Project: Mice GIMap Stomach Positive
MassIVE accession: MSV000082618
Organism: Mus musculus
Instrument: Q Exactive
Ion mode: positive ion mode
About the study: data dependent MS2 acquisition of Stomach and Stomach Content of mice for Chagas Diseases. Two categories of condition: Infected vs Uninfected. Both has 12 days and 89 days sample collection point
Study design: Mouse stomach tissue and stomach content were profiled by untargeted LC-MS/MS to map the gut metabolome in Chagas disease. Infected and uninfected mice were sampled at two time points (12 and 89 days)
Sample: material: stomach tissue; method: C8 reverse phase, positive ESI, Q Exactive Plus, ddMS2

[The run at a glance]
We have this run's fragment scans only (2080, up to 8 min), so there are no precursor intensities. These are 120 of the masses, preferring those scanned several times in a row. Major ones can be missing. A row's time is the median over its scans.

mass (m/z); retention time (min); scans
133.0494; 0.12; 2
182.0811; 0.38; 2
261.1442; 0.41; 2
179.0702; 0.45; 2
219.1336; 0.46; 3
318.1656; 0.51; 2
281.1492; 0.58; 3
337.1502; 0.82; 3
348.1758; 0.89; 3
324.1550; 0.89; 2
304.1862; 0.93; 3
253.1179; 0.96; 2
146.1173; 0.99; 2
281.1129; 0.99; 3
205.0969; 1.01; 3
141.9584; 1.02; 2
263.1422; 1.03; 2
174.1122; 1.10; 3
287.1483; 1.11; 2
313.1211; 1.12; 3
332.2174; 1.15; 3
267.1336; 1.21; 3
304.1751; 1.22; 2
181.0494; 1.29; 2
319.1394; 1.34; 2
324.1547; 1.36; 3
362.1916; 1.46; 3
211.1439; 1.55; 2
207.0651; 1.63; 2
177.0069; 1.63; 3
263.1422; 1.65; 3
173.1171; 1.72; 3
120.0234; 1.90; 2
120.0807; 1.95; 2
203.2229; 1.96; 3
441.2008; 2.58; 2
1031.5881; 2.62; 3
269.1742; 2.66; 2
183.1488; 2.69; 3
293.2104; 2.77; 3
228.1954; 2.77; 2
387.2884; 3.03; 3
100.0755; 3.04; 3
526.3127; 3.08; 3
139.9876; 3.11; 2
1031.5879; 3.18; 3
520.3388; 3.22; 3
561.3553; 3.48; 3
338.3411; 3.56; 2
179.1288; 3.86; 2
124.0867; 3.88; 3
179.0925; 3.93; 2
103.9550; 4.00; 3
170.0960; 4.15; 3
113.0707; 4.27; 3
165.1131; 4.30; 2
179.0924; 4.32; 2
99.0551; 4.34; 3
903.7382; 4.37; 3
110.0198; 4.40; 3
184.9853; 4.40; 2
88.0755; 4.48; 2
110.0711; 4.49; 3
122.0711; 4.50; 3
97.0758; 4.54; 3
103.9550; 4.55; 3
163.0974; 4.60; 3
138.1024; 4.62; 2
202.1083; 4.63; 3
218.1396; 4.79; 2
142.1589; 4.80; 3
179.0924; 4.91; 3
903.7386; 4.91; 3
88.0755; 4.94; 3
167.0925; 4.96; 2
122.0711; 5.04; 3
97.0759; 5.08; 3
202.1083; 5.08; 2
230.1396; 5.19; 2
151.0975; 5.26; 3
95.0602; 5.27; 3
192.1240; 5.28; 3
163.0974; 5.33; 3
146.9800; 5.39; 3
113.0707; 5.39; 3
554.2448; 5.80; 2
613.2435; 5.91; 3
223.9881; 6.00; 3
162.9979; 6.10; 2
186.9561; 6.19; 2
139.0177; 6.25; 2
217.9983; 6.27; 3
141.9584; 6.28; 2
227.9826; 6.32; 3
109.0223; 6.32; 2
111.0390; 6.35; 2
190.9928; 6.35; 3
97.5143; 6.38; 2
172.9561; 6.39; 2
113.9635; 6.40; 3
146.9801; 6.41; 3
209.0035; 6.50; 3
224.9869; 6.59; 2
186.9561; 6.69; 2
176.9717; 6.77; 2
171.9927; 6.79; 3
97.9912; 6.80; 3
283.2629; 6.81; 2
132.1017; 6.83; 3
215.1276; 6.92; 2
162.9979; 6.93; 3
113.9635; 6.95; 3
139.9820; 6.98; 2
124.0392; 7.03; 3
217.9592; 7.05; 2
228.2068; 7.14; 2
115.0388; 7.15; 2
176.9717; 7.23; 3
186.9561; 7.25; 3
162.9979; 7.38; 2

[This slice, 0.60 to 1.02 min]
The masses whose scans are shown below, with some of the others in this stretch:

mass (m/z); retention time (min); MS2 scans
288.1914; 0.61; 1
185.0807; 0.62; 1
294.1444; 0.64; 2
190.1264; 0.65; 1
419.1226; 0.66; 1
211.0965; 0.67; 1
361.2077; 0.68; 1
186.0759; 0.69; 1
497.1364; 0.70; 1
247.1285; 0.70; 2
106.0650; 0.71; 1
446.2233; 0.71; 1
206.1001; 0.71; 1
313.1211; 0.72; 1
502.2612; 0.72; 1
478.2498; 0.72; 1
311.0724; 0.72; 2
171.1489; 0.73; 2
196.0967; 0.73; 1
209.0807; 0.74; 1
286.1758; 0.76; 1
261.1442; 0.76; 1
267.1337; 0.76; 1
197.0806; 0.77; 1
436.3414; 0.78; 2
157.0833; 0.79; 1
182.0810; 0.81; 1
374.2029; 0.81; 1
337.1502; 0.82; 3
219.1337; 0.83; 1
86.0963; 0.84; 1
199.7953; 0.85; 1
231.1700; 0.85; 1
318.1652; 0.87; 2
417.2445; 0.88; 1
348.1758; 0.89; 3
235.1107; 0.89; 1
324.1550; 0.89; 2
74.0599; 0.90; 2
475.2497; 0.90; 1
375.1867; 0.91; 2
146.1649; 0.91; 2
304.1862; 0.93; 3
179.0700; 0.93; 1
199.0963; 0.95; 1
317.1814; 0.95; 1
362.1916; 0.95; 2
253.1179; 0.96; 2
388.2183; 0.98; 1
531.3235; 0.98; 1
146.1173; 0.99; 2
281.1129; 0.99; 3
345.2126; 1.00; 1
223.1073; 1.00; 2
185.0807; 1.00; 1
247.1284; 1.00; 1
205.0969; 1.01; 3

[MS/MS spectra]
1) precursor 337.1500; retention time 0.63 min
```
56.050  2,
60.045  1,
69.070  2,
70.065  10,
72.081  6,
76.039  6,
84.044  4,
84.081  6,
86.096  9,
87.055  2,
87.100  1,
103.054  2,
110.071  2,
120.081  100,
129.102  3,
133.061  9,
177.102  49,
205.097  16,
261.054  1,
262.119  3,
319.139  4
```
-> Tentatively NCC(=O)NC(Cc1ccccc1)C(=O)NCC(=O)NCC(=O)O or a related isomer (C15H20N4O5, [M+H]+). (p = 0.51). Class: Polypeptides.
Annotated peaks: 70.065 C4H8N+ | 72.081 C4H10N+ | 76.039 C2H6NO2+ | 84.044 C4H6NO+ | 84.081 C5H10N+ | 86.096 C5H12N+ | 120.081 C8H10N+ | 133.061 C4H9N2O3+ | 177.102 C10H13N2O+ | 205.097 C11H13N2O2+ | 319.139 C15H19N4O4+ loss of H2O

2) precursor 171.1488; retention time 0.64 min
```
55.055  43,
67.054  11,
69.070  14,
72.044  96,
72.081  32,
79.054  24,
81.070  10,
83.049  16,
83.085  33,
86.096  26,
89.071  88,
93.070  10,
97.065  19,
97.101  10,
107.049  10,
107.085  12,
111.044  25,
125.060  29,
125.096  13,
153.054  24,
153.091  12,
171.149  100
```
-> Likely formula C9H18N2O ([M+H]+, ion C9H19N2O+). (p = 0.86).
Candidates for C9H18N2O [M+H]+, with the chance of each: 26% 3-Cyclohexyl-1,1-dimethylurea, CN(C)C(=O)NC1CCCCC1 | 74% none of these
Annotated peaks: 55.055 C4H7+ | 67.054 C5H7+ | 69.070 C5H9+ | 72.044 C3H6NO+ loss of C6H13N | 72.081 C4H10N+ loss of C5H9NO | 79.054 C6H7+ | 81.070 C6H9+ loss of C3H10N2O | 83.049 C5H7O+ loss of C4H12N2 | 83.085 C6H11+ loss of C3H8N2O | 86.096 C5H12N+ loss of C4H7NO | 89.071 C3H9N2O+ loss of C6H10 | 93.070 C7H9+ | 97.065 C6H9O+ loss of C3H10N2 | 97.101 C7H13+ loss of C2H6N2O | 107.085 C8H11+ | 125.096 C8H13O+ loss of CH6N2 | 171.149 precursor

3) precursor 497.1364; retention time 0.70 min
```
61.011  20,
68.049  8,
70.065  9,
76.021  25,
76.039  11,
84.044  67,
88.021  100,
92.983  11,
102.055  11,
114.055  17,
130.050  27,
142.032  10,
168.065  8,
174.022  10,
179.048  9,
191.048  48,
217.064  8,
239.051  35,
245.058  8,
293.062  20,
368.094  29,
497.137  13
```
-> Neutral losses: C5H7NO3 to 368.094. Fragments with one fitting formula: 168.065 C8H10NO3+, 130.050 C5H8NO3+, 114.055 C5H8NO2+, 102.055 C4H8NO2+, 84.044 C4H6NO+, 76.039 C2H6NO2+, 70.065 C4H8N+, 68.049 C4H6N+. Formula candidates: C17H29N4O9S2+ 0.41; C25H25N2O7S+ 0.12. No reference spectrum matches.

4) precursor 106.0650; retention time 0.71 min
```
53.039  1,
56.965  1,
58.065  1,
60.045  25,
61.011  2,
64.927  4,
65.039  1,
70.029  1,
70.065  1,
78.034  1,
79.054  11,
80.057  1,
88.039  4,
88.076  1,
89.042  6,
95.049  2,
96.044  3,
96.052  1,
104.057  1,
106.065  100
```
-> Best ion formula, uncertain: C7H8N+.

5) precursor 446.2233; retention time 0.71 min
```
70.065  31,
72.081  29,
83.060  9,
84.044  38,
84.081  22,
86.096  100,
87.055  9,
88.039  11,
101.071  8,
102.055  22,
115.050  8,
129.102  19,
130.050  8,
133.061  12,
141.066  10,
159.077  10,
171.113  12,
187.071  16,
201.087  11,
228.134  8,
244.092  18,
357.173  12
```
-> Likely formula C18H31N5O8 ([M+H]+, ion C18H32N5O8+). (p = 0.91).
Annotated peaks: 70.065 C4H8N+ | 72.081 C4H10N+ | 83.060 C4H7N2+ | 84.044 C4H6NO+ | 84.081 C5H10N+ | 86.096 C5H12N+ | 87.055 C3H7N2O+ | 88.039 C3H6NO2+ | 101.071 C4H9N2O+ | 102.055 C4H8NO2+ | 115.050 C4H7N2O2+ | 129.102 C6H13N2O+ | 130.050 C5H8NO3+ | 133.061 C4H9N2O3+ | 141.066 C6H9N2O2+ | 159.077 C6H11N2O3+ | 171.113 C8H15N2O2+ | 187.071 C7H11N2O4+ | 201.087 C8H13N2O4+ | 228.134 C10H18N3O3+ | 244.092 C9H14N3O5+

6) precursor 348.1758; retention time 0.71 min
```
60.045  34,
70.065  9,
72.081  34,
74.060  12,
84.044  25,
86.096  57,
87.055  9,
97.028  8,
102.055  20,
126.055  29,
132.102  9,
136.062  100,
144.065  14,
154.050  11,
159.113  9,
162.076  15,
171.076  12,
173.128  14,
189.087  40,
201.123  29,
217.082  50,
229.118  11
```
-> The ion is C14H26N3O7+. (p = 1.00).
Annotated peaks: 60.045 C2H6NO+ | 70.065 C4H8N+ | 72.081 C4H10N+ | 74.060 C3H8NO+ | 84.044 C4H6NO+ | 86.096 C5H12N+ | 87.055 C3H7N2O+ | 97.028 C5H5O2+ | 102.055 C4H8NO2+ | 126.055 C6H8NO2+ | 132.102 C6H14NO2+ | 144.065 C6H10NO3+ | 154.050 C7H8NO3+ | 159.113 C7H15N2O2+ | 162.076 C6H12NO4+ | 171.076 C7H11N2O3+ | 173.128 C8H17N2O2+ | 189.087 C7H13N2O4+ | 201.123 C9H17N2O3+ | 217.082 C8H13N2O5+ | 229.118 C10H17N2O4+

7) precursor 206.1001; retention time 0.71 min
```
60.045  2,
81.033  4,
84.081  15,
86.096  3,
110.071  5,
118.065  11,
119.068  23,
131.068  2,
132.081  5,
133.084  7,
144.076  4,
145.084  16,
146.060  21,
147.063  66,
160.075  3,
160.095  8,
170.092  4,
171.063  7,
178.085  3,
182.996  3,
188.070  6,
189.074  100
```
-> Likely magnesium adduct ion: MgC8H17NO2Na+. (p = 0.74)

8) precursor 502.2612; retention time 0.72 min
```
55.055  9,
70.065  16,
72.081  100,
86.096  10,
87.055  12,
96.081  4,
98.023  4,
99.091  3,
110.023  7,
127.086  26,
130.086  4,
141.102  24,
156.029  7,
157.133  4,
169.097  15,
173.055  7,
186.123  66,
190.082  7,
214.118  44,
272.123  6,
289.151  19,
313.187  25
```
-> Fragments with one fitting formula: 173.055 C6H9N2O4+, 169.097 C8H13N2O2+, 156.029 C6H6NO4+, 141.102 C7H13N2O+, 127.086 C6H11N2O+, 110.023 C5H4NO2+, 87.055 C3H7N2O+, 86.096 C5H12N+, 72.081 C4H10N+, 70.065 C4H8N+, 55.055 C4H7+. Formula: undetermined. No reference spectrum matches.

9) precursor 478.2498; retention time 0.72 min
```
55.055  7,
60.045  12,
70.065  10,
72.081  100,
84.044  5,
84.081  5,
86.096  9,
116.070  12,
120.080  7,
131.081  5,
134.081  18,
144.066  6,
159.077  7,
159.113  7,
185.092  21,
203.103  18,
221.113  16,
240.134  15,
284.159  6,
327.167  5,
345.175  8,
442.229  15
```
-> Likely formula C19H35N5O9 ([M+H]+, ion C19H36N5O9+). (p = 0.86).
Annotated peaks: 55.055 C4H7+ | 60.045 C2H6NO+ | 70.065 C4H8N+ | 72.081 C4H10N+ | 84.044 C4H6NO+ | 84.081 C5H10N+ | 86.096 C5H12N+ | 116.070 C5H10NO2+ | 120.080 C8H10N+ | 131.081 C5H11N2O2+ | 134.081 C5H12NO3+ | 144.066 C6H10NO3+ | 159.077 C6H11N2O3+ | 159.113 C7H15N2O2+ | 185.092 C8H13N2O3+ | 203.103 C8H15N2O4+ | 221.113 C8H17N2O5+ | 240.134 C11H18N3O3+ | 284.159 C13H22N3O4+ | 327.167 C14H23N4O5+ | 442.229 C19H32N5O7+ loss of 2 H2O

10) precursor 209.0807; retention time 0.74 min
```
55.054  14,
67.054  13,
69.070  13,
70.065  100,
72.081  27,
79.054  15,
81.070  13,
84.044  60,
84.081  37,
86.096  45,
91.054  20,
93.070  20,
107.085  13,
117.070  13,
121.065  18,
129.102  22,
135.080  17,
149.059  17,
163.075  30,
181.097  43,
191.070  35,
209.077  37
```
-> Neutral losses: H2O to 191.070, CH2O2 to 163.075, C2H4O2 to 149.059, C2H2O3 to 135.080. Fragments with one fitting formula: 135.080 C9H11O+, 129.102 C6H13N2O+, 121.065 C8H9O+, 117.070 C9H9+, 107.085 C8H11+, 93.070 C7H9+, 91.054 C7H7+, 84.044 C4H6NO+, 81.070 C6H9+, 79.054 C6H7+, 72.081 C4H10N+, 70.065 C4H8N+, 69.070 C5H9+, 67.054 C5H7+, 55.054 C4H7+. Formula: undetermined. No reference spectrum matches.

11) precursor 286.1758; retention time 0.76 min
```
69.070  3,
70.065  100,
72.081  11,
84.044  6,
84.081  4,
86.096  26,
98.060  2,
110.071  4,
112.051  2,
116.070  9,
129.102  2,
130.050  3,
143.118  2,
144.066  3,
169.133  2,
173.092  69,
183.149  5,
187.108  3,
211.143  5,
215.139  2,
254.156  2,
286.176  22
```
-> Tentatively Ile-Pro-Gly, CCC(C)C(N)C(=O)N1CCCC1C(=O)NCC(=O)O or a related isomer (C13H23N3O4, [M+H]+). (p = 0.51). Class: Carboxylic acids and derivatives.
Annotated peaks: 70.065 C4H8N+ | 72.081 C4H10N+ | 84.044 C4H6NO+ | 86.096 C5H12N+ | 116.070 C5H10NO2+ | 173.092 C7H13N2O3+ | 183.149 C10H19N2O+ | 211.143 C11H19N2O2+ loss of C2H5NO2 | 286.176 precursor

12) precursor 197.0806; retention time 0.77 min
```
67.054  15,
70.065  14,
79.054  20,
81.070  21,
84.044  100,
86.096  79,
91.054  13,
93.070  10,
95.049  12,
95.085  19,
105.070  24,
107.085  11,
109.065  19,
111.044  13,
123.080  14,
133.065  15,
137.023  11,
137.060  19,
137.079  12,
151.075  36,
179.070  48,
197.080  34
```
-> Neutral losses: H2O to 179.070, CH2O2 to 151.075, C2H4O2 to 137.060, CH2O2 + H2O to 133.065. Fragments with one fitting formula: 137.060 C8H9O2+, 123.080 C8H11O+, 111.044 C6H7O2+, 109.065 C7H9O+, 107.085 C8H11+, 105.070 C8H9+, 95.085 C7H11+, 95.049 C6H7O+, 93.070 C7H9+, 91.054 C7H7+, 81.070 C6H9+, 79.054 C6H7+, 67.054 C5H7+. Formula: undetermined. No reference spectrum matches.

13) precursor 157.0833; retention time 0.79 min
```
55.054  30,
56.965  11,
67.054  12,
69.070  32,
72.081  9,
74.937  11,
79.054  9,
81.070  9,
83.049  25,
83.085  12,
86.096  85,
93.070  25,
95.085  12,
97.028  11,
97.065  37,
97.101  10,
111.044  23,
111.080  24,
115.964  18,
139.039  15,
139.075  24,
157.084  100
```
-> Fragments with one fitting formula: 111.044 C6H7O2+, 97.028 C5H5O2+, 83.049 C5H7O+. Formula: undetermined. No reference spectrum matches.

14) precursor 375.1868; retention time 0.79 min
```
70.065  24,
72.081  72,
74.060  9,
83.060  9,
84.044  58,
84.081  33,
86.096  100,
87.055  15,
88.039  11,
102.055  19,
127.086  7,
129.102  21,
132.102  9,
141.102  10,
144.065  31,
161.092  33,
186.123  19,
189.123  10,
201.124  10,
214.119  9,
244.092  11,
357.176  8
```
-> Likely formula C15H26N4O7 ([M+H]+, ion C15H27N4O7+). (p = 0.76).
Candidates for C15H26N4O7 [M+H]+, with the chance of each: 7% Gln-Asp-Ile, CCC(C)C(NC(=O)C(CC(=O)O)NC(=O)C(N)CCC(N)=O)C(=O)O | 3% Asn-Glu-Ile, CCC(C)C(NC(=O)C(CCC(=O)O)NC(=O)C(N)CC(N)=O)C(=O)O | 90% none of these
Annotated peaks: 70.065 C4H8N+ | 72.081 C4H10N+ | 74.060 C3H8NO+ | 83.060 C4H7N2+ | 84.044 C4H6NO+ | 84.081 C5H10N+ | 86.096 C5H12N+ | 87.055 C3H7N2O+ | 88.039 C3H6NO2+ | 102.055 C4H8NO2+ | 127.086 C6H11N2O+ | 129.102 C6H13N2O+ | 132.102 C6H14NO2+ | 141.102 C7H13N2O+ | 144.065 C6H10NO3+ | 161.092 C6H13N2O3+ | 186.123 C8H16N3O2+ | 189.123 C8H17N2O3+ | 201.124 C9H17N2O3+ | 214.119 C9H16N3O3+ | 244.092 C9H14N3O5+ | 357.176 C15H25N4O6+ loss of H2O

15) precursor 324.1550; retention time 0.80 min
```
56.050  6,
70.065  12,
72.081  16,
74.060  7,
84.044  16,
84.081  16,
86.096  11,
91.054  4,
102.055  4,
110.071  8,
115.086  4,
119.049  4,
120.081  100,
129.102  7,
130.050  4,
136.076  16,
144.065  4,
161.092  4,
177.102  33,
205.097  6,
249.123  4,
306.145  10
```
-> Likely formula C15H21N3O5 ([M+H]+, ion C15H22N3O5+). (p = 0.97).
Candidates for C15H21N3O5 [M+H]+, with the chance of each: 30% Gly-Phe-Thr, CC(O)C(NC(=O)C(Cc1ccccc1)NC(=O)CN)C(=O)O | 70% none of these
Annotated peaks: 56.050 C3H6N+ | 70.065 C4H8N+ | 72.081 C4H10N+ | 74.060 C3H8NO+ | 84.044 C4H6NO+ | 84.081 C5H10N+ | 86.096 C5H12N+ | 91.054 C7H7+ | 102.055 C4H8NO2+ | 110.071 C5H8N3+ | 115.086 C5H11N2O+ | 120.081 C8H10N+ | 129.102 C6H13N2O+ | 130.050 C5H8NO3+ | 136.076 C8H10NO+ | 161.092 C6H13N2O3+ | 177.102 C10H13N2O+ | 205.097 C11H13N2O2+ | 249.123 C13H17N2O3+ loss of C2H5NO2 | 306.145 C15H20N3O4+ loss of H2O

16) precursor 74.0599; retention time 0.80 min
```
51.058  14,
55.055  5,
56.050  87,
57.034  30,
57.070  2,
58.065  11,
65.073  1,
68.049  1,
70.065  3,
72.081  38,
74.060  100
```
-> Likely formula C3H7NO ([M+H]+, ion C3H8NO+). (p = 0.87).
Candidates for C3H7NO [M+H]+, with the chance of each: 51% Aminoacetone, CC(=O)CN | 49% none of these
Annotated peaks: 56.050 C3H6N+ loss of H2O | 57.034 C3H5O+ loss of NH3 | 74.060 precursor

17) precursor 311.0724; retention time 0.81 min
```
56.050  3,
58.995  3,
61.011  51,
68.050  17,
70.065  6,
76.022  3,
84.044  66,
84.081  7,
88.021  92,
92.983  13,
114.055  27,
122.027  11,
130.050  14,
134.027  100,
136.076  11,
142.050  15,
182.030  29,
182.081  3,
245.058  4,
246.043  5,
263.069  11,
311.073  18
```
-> Likely formula C10H18N2O5S2 ([M+H]+, ion C10H19N2O5S2+). (p = 0.84). Class: Carboxylic acids and derivatives.
Candidates for C10H18N2O5S2 [M+H]+, with the chance of each: 22% CSCSCC(NC(=O)CCC(N)C(=O)O)C(=O)O (in silico) | 78% none of these
Annotated peaks: 61.011 C2H5S+ | 68.050 C4H6N+ | 70.065 C4H8N+ | 84.044 C4H6NO+ | 84.081 C5H10N+ | 88.021 C3H6NS+ | 114.055 C5H8NO2+ | 122.027 C3H8NO2S+ | 130.050 C5H8NO3+ | 134.027 C4H8NO2S+ | 136.076 C8H10NO+ | 142.050 C6H8NO3+ | 182.030 C5H12NO2S2+ | 246.043 C9H12NO5S+ | 263.069 C9H15N2O5S+ loss of CH4S | 311.073 precursor

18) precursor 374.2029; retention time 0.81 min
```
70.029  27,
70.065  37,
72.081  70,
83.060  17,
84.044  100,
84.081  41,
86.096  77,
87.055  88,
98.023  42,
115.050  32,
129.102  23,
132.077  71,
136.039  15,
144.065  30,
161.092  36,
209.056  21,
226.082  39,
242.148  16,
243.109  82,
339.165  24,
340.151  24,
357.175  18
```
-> Tentatively Asn-Gln-Ile, CCC(C)C(NC(=O)C(CCC(N)=O)NC(=O)C(N)CC(N)=O)C(=O)O or a related isomer (C15H27N5O6, [M+H]+). (p = 0.51). Class: Polypeptides.
Candidates for C15H27N5O6 [M+H]+, with the chance of each: 20% Asn-Gln-Ile, CCC(C)C(NC(=O)C(CCC(N)=O)NC(=O)C(N)CC(N)=O)C(=O)O | 11% Asn-Gln-Leu, CC(C)CC(NC(=O)C(CCC(N)=O)NC(=O)C(N)CC(N)=O)C(=O)O | 69% none of these
Annotated peaks: 70.029 C3H4NO+ | 70.065 C4H8N+ | 72.081 C4H10N+ | 83.060 C4H7N2+ | 84.044 C4H6NO+ | 84.081 C5H10N+ | 86.096 C5H12N+ | 87.055 C3H7N2O+ | 98.023 C4H4NO2+ | 115.050 C4H7N2O2+ | 129.102 C6H13N2O+ | 132.077 C4H10N3O2+ | 136.039 C7H6NO2+ | 144.065 C6H10NO3+ | 161.092 C6H13N2O3+ | 226.082 C9H12N3O4+ | 243.109 C9H15N4O4+ | 339.165 C15H23N4O5+ loss of H2O + NH3

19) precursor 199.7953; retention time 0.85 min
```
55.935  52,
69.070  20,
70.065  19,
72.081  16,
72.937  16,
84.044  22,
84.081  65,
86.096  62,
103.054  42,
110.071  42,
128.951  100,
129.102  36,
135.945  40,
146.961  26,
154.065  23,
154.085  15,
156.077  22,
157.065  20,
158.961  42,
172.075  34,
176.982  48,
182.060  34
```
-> Formula: undetermined. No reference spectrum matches.

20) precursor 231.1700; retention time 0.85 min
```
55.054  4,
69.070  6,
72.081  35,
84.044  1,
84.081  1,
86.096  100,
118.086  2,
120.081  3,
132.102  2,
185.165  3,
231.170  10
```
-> Tentatively H-Ile-Val-OH, CCC(C)C(N)C(=O)NC(C(=O)O)C(C)C or a related isomer (C11H22N2O3, [M+H]+). (p = 0.52). Class: Carboxylic acids and derivatives.
Annotated peaks: 69.070 C5H9+ | 72.081 C4H10N+ | 86.096 C5H12N+ | 231.170 precursor

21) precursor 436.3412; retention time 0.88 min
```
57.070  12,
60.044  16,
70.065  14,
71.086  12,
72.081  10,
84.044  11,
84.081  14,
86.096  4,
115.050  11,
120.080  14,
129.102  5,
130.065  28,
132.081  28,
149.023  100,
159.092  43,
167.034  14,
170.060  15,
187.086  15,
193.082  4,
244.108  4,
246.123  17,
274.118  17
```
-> Best ion formula, uncertain: C26H46NO4+. (p = 0.87). Class: Benzene and substituted derivatives.
Annotated peaks: 57.070 C4H9+ | 71.086 C5H11+ | 149.023 C8H5O3+ | 167.034 C8H7O4+ | 170.060 C11H8NO+

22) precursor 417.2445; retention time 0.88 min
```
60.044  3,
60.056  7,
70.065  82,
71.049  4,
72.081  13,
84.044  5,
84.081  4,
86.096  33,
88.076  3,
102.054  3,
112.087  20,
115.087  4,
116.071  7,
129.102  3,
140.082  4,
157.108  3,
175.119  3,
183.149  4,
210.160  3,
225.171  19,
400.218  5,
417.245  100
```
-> Tentatively Arg-Ile-Glu, CCC(C)C(NC(=O)C(N)CCCN=C(N)N)C(=O)NC(CCC(=O)O)C(=O)O or a related isomer (C17H32N6O6, [M+H]+). (p = 0.51).
Candidates for C17H32N6O6 [M+H]+, with the chance of each: 10% Arg-Ile-Glu, CCC(C)C(NC(=O)C(N)CCCN=C(N)N)C(=O)NC(CCC(=O)O)C(=O)O | 90% none of these
Annotated peaks: 70.065 C4H8N+ | 71.049 C4H7O+ | 72.081 C4H10N+ | 84.044 C4H6NO+ | 84.081 C5H10N+ | 86.096 C5H12N+ | 112.087 C5H10N3+ | 115.087 C5H11N2O+ | 116.071 C5H10NO2+ | 140.082 C6H10N3O+ | 175.119 C6H15N4O2+ | 183.149 C10H19N2O+ | 225.171 C11H21N4O+ | 400.218 C17H30N5O6+ loss of NH3 | 417.245 precursor

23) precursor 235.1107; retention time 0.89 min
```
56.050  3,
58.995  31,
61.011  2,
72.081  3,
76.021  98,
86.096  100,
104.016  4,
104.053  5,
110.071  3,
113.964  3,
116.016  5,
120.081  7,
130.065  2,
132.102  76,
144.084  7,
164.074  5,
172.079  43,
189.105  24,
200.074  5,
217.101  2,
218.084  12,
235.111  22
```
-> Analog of Serylleucine (CC(C)CC(NC(=O)C(N)CO)C(=O)O); mass difference +15.9772, +S -O. Ion C9H19N2O3S+, neutral C9H18N2O3S. The scaffold is a hypothesis.
Annotated peaks: 72.081 C4H10N+ | 76.021 C2H6NS+ | 86.096 C5H12N+ | 120.081 C8H10N+ | 130.065 C9H8N+ | 132.102 C6H14NO2+ | 144.084 C7H14NS+ loss of C2H5NO3 | 189.105 C8H17N2OS+ loss of CH2O2 | 217.101 C9H17N2O2S+ loss of H2O | 235.111 precursor

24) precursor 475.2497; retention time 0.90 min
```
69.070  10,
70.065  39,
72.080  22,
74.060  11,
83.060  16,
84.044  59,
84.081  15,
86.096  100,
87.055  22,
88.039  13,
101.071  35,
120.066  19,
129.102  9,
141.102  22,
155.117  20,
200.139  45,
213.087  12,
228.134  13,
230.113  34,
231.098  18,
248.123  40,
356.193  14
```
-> Likely formula C19H34N6O8 ([M+H]+, ion C19H35N6O8+). (p = 0.95). Class: Polypeptides.
Candidates for C19H34N6O8 [M+H]+, with the chance of each: 16% CCC(C)C(NC(=O)C(N)CC(N)=O)C(=O)NC(CCC(N)=O)C(=O)NC(C(=O)O)C(C)O (in silico) | 84% none of these
Annotated peaks: 69.070 C5H9+ | 70.065 C4H8N+ | 72.080 C4H10N+ | 74.060 C3H8NO+ | 83.060 C4H7N2+ | 84.044 C4H6NO+ | 84.081 C5H10N+ | 86.096 C5H12N+ | 87.055 C3H7N2O+ | 88.039 C3H6NO2+ | 101.071 C4H9N2O+ | 120.066 C4H10NO3+ | 129.102 C6H13N2O+ | 141.102 C7H13N2O+ | 155.117 C8H15N2O+ | 200.139 C9H18N3O2+ | 213.087 C9H13N2O4+ | 228.134 C10H18N3O3+ | 230.113 C9H16N3O4+ | 248.123 C9H18N3O5+ | 356.193 C15H26N5O5+

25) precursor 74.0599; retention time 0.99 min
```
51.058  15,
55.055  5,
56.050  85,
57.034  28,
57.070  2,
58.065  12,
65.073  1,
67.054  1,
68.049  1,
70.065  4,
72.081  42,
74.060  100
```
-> The ion is C3H8NO+. Possibly formed in the source. (p = 0.93).
Annotated peaks: 56.050 C3H6N+ loss of H2O | 57.034 C3H5O+ loss of NH3 | 74.060 precursor

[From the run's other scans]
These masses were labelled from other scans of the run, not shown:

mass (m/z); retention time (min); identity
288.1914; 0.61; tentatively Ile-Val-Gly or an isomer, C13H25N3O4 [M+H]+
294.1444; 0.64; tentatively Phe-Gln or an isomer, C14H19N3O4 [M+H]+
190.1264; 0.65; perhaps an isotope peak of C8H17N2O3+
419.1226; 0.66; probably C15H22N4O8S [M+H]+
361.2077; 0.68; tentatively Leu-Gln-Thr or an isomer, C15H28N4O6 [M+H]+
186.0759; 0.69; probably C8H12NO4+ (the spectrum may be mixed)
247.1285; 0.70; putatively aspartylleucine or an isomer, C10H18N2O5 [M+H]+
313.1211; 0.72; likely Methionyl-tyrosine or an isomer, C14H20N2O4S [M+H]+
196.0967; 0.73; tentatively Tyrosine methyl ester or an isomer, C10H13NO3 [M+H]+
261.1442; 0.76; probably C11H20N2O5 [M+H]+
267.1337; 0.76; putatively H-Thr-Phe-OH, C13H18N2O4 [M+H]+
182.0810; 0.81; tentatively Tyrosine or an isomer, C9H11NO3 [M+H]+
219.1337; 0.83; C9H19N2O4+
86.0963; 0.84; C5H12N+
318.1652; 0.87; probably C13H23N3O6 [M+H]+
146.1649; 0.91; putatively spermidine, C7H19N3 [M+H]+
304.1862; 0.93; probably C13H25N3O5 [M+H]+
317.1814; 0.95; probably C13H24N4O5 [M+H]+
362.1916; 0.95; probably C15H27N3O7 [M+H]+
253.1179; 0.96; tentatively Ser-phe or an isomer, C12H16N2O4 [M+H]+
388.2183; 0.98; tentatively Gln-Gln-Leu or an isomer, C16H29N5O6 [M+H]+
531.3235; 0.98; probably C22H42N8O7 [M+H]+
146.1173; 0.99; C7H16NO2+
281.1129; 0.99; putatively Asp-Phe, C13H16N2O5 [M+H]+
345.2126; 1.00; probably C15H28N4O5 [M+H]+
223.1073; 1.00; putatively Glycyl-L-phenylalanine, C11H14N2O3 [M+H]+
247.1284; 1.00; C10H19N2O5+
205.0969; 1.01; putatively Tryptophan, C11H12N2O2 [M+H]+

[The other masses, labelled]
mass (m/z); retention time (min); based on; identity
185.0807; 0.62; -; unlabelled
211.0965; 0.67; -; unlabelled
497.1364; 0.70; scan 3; unlabelled
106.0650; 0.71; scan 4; tentatively C7H8N+
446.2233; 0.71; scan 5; probably C18H31N5O8 [M+H]+
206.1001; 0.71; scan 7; probably a magnesium adduct ion
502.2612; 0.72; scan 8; unlabelled
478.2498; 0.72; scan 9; probably C19H35N5O9 [M+H]+
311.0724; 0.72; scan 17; probably C10H18N2O5S2 [M+H]+
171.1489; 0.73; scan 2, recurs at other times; probably C9H18N2O [M+H]+ (perhaps background, or a peak's tail)
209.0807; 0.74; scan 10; unlabelled
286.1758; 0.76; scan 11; tentatively Ile-Pro-Gly or an isomer, C13H23N3O4 [M+H]+
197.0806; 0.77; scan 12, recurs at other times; unlabelled (perhaps background, or a peak's tail)
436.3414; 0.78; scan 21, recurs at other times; tentatively C26H46NO4+ (perhaps background, or a peak's tail)
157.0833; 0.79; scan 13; unlabelled
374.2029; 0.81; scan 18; tentatively Asn-Gln-Ile or an isomer, C15H27N5O6 [M+H]+
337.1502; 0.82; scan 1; tentatively NCC(=O)NC(Cc1ccccc1)C(=O)NCC(=O)NCC(=O)O or an isomer, C15H20N4O5 [M+H]+
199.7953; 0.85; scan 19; unlabelled
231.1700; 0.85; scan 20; tentatively H-Ile-Val-OH or an isomer, C11H22N2O3 [M+H]+
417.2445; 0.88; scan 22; tentatively Arg-Ile-Glu or an isomer, C17H32N6O6 [M+H]+
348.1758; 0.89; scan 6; C14H26N3O7+
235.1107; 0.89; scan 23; C9H19N2O3S+
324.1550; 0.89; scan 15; probably C15H21N3O5 [M+H]+
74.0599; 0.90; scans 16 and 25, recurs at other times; probably C3H7NO [M+H]+ (perhaps background, or a peak's tail)
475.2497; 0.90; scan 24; probably C19H34N6O8 [M+H]+
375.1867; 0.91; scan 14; probably C15H26N4O7 [M+H]+
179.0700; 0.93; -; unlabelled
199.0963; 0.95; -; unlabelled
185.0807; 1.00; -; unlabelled